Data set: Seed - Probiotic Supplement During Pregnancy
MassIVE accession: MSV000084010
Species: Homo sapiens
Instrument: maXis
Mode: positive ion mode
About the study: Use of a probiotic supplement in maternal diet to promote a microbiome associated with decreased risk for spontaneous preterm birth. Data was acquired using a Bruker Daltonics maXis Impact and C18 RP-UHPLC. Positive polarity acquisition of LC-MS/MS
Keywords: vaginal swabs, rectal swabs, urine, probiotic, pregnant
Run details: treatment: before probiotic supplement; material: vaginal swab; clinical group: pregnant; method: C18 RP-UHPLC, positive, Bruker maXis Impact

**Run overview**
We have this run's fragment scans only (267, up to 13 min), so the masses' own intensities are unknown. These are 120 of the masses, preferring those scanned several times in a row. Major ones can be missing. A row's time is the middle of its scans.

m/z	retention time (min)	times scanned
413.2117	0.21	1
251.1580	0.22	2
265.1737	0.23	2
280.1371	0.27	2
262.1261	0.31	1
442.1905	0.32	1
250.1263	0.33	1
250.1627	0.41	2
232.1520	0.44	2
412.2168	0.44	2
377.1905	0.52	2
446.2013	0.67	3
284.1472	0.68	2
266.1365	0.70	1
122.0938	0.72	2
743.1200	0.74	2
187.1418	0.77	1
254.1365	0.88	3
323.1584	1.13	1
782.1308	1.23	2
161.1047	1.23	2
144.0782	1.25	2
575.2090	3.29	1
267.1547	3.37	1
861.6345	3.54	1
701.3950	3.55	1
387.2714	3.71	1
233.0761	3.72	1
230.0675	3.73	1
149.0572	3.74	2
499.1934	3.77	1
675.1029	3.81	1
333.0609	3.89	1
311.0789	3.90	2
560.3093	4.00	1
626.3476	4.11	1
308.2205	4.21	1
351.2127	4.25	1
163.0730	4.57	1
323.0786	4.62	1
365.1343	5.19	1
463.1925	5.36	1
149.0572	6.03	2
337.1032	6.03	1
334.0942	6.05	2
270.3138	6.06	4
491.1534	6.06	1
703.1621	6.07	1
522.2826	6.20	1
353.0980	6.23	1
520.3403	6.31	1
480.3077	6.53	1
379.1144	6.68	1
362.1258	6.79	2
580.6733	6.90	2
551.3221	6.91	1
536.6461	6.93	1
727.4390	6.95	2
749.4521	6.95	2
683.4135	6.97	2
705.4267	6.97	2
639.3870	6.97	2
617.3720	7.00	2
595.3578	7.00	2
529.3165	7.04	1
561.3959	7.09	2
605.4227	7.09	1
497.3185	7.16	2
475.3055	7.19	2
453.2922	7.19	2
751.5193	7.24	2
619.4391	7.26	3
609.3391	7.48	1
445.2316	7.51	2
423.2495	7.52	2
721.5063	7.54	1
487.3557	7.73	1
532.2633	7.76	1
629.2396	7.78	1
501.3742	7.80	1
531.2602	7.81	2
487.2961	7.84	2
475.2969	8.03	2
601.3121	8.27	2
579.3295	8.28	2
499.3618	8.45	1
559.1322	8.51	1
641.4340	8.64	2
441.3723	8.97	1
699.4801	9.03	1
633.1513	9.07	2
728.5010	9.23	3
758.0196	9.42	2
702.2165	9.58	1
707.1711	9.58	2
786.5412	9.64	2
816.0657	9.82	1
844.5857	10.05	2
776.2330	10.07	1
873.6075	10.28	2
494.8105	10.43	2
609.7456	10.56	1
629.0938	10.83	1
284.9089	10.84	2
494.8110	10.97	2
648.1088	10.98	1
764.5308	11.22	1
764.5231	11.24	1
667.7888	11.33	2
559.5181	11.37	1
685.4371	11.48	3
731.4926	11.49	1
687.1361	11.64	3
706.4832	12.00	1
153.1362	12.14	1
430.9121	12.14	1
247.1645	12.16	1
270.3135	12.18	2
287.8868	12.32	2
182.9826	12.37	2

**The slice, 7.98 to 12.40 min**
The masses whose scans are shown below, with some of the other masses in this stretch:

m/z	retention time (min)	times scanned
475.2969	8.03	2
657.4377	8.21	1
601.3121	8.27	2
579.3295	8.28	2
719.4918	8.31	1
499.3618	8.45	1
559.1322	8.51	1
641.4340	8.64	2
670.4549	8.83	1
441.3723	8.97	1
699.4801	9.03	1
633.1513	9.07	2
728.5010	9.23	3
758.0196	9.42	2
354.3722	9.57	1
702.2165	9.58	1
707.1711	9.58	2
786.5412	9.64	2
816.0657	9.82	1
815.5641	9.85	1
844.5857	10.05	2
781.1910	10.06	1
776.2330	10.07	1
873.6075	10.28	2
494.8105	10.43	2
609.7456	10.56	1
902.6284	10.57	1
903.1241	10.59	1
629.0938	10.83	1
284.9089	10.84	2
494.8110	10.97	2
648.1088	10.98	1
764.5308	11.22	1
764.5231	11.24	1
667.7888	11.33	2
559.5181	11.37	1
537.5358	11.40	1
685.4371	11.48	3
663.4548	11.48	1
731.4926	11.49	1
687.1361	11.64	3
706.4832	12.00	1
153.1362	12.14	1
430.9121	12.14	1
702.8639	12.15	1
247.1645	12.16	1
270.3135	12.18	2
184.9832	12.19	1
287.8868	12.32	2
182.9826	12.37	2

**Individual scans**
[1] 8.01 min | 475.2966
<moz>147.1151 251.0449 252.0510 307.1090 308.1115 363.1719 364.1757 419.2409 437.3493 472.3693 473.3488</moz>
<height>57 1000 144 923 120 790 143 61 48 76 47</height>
Tentatively bis(2,4-ditert-butylphenyl) hydrogen phosphate, CC(C)(C)c1ccc(OP(=O)(O)Oc2ccc(C(C)(C)C)cc2C(C)(C)C)c(C(C)(C)C)c1 (C28H43O4P, [M+H]+). Class: Organic phosphoric acids and derivatives.
Ranked candidates for C28H43O4P [M+H]+:
  bis(2,4-ditert-butylphenyl) hydrogen phosphate, CC(C)(C)c1ccc(OP(=O)(O)Oc2ccc(C(C)(C)C)cc2C(C)(C)C)c(C(C)(C)C)c1 57%
  none of these 43%
Peak formulas, by exact mass:
  251.0449: C12H12O4P+
  307.1090: C16H20O4P+
  363.1719: C20H28O4P+

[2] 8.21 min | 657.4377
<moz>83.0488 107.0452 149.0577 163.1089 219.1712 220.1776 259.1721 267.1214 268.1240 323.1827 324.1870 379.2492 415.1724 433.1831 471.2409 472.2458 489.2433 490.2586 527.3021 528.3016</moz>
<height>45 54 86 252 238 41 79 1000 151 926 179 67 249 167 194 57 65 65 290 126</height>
Tentatively CC(C)(C)c1cc(CCC(=O)OCC(CO)(CO)COC(=O)CCc2cc(C(C)(C)C)c(O)c(C(C)(C)C)c2)cc(C(C)(C)C)c1O (C39H60O8, [M+H]+). Class: Benzene and substituted derivatives.
Ranked candidates for C39H60O8 [M+H]+:
  CC(C)(C)c1cc(CCC(=O)OCC(CO)(CO)COC(=O)CCc2cc(C(C)(C)C)c(O)c(C(C)(C)C)c2)cc(C(C)(C)C)c1O 64%
  CC(C)(C)c1cc(CCC(=O)OCC(C)(COC(=O)CCc2cc(C(C)(C)C)c(O)c(C(C)(C)C)c2)C(O)O)cc(C(C)(C)C)c1O 7%
  none of these 29%
Peak formulas, by exact mass:
  83.0488: C5H7O+
  259.1721: C17H23O2+
  267.1214: C14H19O5+
  379.2492: C22H35O5+
  415.1724: C23H27O7+
  433.1831: C23H29O8+
  471.2409: C27H35O7+
  489.2433: C27H37O8+
  527.3021: C31H43O7+

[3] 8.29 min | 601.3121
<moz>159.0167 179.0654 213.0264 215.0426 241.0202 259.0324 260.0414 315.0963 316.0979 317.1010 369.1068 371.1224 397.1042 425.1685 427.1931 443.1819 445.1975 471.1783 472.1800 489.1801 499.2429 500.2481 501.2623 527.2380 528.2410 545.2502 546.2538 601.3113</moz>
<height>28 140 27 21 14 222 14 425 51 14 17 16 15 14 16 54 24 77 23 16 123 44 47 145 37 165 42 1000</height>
Likely formula C28H51O10P ([M+Na]+, ion C28H51NaO10P+). A better scan would help confirm this.
Peak formulas, by exact mass:
  159.0167: C4H9NaO3P+
  369.1068: C15H23NaO7P+
  443.1819: C19H33NaO8P+
  471.1783: C20H33NaO9P+
  527.2380: C24H41NaO9P+
  545.2502: C24H43NaO10P+
  601.3113: C28H51NaO10P+ (precursor)

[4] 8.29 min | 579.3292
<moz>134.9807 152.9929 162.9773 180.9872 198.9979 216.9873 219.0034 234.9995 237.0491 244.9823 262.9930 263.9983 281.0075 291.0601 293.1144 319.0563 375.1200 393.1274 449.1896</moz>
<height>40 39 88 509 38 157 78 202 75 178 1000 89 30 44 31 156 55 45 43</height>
Comes out with scan 3, and the two masses fit one molecule, C28H51O10P, as [M+Na]+ there and [M+H]+ here. So this ion is probably C28H52O10P+.
Peak formulas, by exact mass:
  219.0034: C7H8O6P+
  234.9995: C7H8O7P+
  244.9823: C8H6O7P+
  262.9930: C8H8O8P+
  393.1274: C16H26O9P+
  449.1896: C20H34O9P+

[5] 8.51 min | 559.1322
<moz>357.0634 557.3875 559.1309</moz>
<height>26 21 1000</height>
Reads as siloxane background ion. A better scan would help confirm this.

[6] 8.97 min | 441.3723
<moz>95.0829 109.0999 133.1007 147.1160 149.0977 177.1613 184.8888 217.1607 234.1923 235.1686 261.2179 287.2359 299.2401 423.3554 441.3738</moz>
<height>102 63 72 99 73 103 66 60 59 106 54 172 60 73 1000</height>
Ion formula probably C30H49O2+.
Ranked candidates for C30H48O2 [M+H]+:
  11-oxo-alpha-amyrin, CC1CCC2(C)CCC3(C)C(=CC(=O)C4C5(C)CCC(O)C(C)(C)C5CCC43C)C2C1C 13%
  11-oxo-beta-amyrin, CC1(C)CCC2(C)CCC3(C)C(=CC(=O)C4C5(C)CCC(O)C(C)(C)C5CCC43C)C2C1 10%
  none of these 77%
Peak formulas, by exact mass:
  109.0999: C8H13+
  133.1007: C10H13+
  147.1160: C11H15+
  149.0977: C10H13O+
  217.1607: C15H21O+
  235.1686: C15H23O2+
  287.2359: C20H31O+
  299.2401: C21H31O+
  441.3738: C30H49O2+ (precursor)

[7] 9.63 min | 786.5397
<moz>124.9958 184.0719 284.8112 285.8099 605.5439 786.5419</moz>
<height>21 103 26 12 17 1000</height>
Ion formula probably C44H78NNaO7P+. This ion alone may not settle the call.

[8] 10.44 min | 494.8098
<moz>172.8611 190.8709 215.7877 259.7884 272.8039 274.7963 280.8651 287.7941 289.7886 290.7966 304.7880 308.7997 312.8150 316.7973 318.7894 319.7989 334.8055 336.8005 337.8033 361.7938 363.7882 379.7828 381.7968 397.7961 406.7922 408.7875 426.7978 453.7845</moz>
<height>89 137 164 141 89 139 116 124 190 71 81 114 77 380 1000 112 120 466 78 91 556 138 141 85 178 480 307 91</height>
Reads as inorganic or metal-containing ion.

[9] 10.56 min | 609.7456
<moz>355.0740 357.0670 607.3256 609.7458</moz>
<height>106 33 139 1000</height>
Reads as siloxane background ion. A better scan would help confirm this.

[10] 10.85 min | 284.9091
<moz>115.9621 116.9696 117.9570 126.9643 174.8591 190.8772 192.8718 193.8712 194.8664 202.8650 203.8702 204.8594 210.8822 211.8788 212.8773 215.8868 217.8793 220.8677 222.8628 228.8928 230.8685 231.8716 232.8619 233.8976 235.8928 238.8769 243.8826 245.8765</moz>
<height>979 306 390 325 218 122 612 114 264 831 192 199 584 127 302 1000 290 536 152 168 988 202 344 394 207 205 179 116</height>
Reads as inorganic or metal-containing ion.

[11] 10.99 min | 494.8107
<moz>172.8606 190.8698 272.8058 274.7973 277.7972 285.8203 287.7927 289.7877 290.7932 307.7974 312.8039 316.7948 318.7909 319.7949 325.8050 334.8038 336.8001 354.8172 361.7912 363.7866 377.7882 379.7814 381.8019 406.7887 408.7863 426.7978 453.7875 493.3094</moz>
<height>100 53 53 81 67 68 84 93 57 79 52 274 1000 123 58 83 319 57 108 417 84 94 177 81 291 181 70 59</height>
Reads as inorganic or metal-containing ion.

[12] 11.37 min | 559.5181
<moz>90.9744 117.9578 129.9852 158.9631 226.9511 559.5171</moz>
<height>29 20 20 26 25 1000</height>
Composition C34H68N2NaO2+; not identified further. This ion alone may not settle the call.

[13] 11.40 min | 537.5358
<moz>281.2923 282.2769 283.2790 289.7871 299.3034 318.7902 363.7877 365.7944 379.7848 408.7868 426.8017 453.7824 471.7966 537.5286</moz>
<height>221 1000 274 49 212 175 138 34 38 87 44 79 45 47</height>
Tentatively N-[2-(hexadecanoylamino)ethyl]hexadecanamide, CCCCCCCCCCCCCCCC(=O)NCCNC(=O)CCCCCCCCCCCCCCC or a related isomer (C34H68N2O2, [M+H]+). Class: Fatty Acyls. A better scan would help confirm this.
Peak formulas, by exact mass:
  281.2923: C18H37N2+
  282.2769: C18H36NO+
  299.3034: C18H39N2O+

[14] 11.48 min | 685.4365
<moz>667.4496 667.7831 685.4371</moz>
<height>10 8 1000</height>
Composition C42H63NaO4P+; not identified further. This ion alone may not settle the call.

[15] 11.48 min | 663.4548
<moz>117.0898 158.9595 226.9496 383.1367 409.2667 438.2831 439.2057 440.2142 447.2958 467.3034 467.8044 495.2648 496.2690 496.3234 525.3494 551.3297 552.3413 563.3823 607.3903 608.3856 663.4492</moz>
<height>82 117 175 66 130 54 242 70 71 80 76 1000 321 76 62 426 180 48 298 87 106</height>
Level 3: C42H63O4P | [M+H]+ | Tris(2,4-di-tert-butylphenyl)phosphate or isomer | c1cc(OP(=O)(Oc2ccc(C(C)(C)C)cc2C(C)(C)C)Oc2ccc(C(C)(C)C)cc2C(C)(C)C)c(C(C)(C)C)cc1C(C)(C)C.
Peak formulas, by exact mass:
  383.1367: C22H24O4P+
  439.2057: C26H32O4P+
  495.2648: C30H40O4P+
  551.3297: C34H48O4P+
  607.3903: C38H56O4P+
  663.4492: C42H64O4P+ (precursor)

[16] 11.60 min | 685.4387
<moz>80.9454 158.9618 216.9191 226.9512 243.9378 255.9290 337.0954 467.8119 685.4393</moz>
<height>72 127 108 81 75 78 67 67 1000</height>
Elutes with scan 15, and together they fit one molecule, C42H63O4P, as [M+H]+ there and [M+Na]+ here. The ion is then C42H63NaO4P+.

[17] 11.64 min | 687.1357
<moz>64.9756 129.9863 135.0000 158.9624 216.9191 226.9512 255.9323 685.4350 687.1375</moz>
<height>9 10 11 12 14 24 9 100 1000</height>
Reads as inorganic or metal-containing ion. A better scan would help confirm this.

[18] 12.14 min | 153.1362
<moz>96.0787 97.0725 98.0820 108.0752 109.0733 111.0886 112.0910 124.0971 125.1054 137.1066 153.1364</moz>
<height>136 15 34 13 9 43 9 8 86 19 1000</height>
Mass differences fit C2H4 to 125.1054, C3H6 to 111.0886, C4H8 to 97.0725. No confident formula. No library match.

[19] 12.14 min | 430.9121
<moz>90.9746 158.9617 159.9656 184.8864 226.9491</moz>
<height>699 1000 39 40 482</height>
Reads as salt cluster ion.

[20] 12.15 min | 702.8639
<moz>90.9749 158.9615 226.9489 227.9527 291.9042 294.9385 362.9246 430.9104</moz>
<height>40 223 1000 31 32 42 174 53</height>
Reads as salt cluster ion.

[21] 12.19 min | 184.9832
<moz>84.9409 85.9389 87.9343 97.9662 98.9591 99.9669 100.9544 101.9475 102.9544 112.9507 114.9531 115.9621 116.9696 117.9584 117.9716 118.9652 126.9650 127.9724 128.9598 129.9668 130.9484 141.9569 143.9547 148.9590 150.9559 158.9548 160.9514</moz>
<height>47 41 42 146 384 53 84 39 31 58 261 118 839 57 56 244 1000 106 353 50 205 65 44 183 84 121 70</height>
Reads as inorganic or metal-containing ion.

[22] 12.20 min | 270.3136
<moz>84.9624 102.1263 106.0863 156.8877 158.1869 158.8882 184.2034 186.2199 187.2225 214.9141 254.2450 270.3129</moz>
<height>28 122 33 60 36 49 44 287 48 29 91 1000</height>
Ion formula probably C18H40N+.
Peak formulas, by exact mass:
  102.1263: C6H16N+
  186.2199: C12H28N+
  270.3129: C18H40N+ (precursor)

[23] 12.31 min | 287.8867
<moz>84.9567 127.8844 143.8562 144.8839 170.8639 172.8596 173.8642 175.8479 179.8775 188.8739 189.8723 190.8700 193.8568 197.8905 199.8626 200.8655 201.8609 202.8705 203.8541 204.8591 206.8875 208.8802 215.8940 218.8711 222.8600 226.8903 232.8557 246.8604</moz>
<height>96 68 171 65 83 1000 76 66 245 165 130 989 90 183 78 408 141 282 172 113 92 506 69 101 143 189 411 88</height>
Reads as inorganic or metal-containing ion.

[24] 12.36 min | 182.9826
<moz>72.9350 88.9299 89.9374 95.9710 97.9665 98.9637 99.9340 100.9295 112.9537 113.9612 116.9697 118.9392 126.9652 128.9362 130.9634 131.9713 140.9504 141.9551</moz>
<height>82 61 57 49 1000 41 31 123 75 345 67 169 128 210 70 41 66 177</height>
Reads as inorganic or metal-containing ion.

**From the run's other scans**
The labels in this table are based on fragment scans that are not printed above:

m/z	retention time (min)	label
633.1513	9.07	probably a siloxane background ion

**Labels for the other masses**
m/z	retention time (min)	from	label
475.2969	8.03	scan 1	tentatively bis(2,4-ditert-butylphenyl) hydrogen phosphate, C28H43O4P [M+H]+, usually a lab contaminant
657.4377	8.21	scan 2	tentatively CC(C)(C)c1cc(CCC(=O)OCC(CO)(CO)COC(=O)CCc2cc(C(C)(C)C)c(O)c(C(C)(C)C)c2)cc(C(C)(C)C)c1O, C39H60O8 [M+H]+, usually a lab contaminant
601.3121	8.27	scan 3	probably C28H51O10P [M+Na]+
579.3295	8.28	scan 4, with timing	probably [M+H]+ of the molecule that gives 601.3121 (C28H51O10P)
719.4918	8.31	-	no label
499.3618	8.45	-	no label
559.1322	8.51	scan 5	probably a siloxane background ion
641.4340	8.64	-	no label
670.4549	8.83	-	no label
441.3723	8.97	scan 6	tentatively C30H49O2+
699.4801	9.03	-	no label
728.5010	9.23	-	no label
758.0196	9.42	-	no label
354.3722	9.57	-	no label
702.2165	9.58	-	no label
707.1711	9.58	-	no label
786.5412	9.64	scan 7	tentatively C44H78NNaO7P+
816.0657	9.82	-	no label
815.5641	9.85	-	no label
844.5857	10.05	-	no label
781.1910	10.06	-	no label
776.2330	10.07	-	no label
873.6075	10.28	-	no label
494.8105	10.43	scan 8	probably an inorganic or metal-containing ion
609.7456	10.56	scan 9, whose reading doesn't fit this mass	no label
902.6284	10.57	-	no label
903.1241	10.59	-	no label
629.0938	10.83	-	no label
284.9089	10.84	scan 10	probably an inorganic or metal-containing ion
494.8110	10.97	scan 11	probably an inorganic or metal-containing ion
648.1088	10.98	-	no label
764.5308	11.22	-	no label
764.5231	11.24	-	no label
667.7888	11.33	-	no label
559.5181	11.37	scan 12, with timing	probably [M+Na]+ of the molecule that gives 537.5358 (tentatively N-[2-(hexadecanoylamino)ethyl]hexadecanamide or an isomer), usually a lab contaminant
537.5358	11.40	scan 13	tentatively N-[2-(hexadecanoylamino)ethyl]hexadecanamide or an isomer, C34H68N2O2 [M+H]+, usually a lab contaminant
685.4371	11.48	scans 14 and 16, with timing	probably [M+Na]+ of the molecule that gives 663.4548 (tentatively Tris(2,4-di-tert-butylphenyl)phosphate or an isomer), usually a lab contaminant
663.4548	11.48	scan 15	tentatively Tris(2,4-di-tert-butylphenyl)phosphate or an isomer, C42H63O4P [M+H]+, usually a lab contaminant
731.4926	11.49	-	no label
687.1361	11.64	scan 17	probably an inorganic or metal-containing ion
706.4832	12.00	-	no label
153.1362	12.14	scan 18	no label
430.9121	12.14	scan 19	probably a salt cluster ion
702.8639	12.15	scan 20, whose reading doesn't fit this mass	no label
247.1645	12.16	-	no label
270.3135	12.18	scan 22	tentatively C18H40N+
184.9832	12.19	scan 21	probably an inorganic or metal-containing ion
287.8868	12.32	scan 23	probably an inorganic or metal-containing ion
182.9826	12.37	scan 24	probably an inorganic or metal-containing ion

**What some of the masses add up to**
- At 8.27 min, 2 masses probably come from one molecule, C28H51O10P: 601.3121 [M+Na]+ and 579.3295 [M+H]+.
- At 11.40 min, 2 masses probably come from one molecule, tentatively N-[2-(hexadecanoylamino)ethyl]hexadecanamide or an isomer (C34H68N2O2), usually a lab contaminant: 537.5358 [M+H]+ and 559.5181 [M+Na]+.
- At 11.48 min, 2 masses probably come from one molecule, tentatively Tris(2,4-di-tert-butylphenyl)phosphate or an isomer (C42H63O4P), usually a lab contaminant: 663.4548 [M+H]+ and 685.4371 [M+Na]+.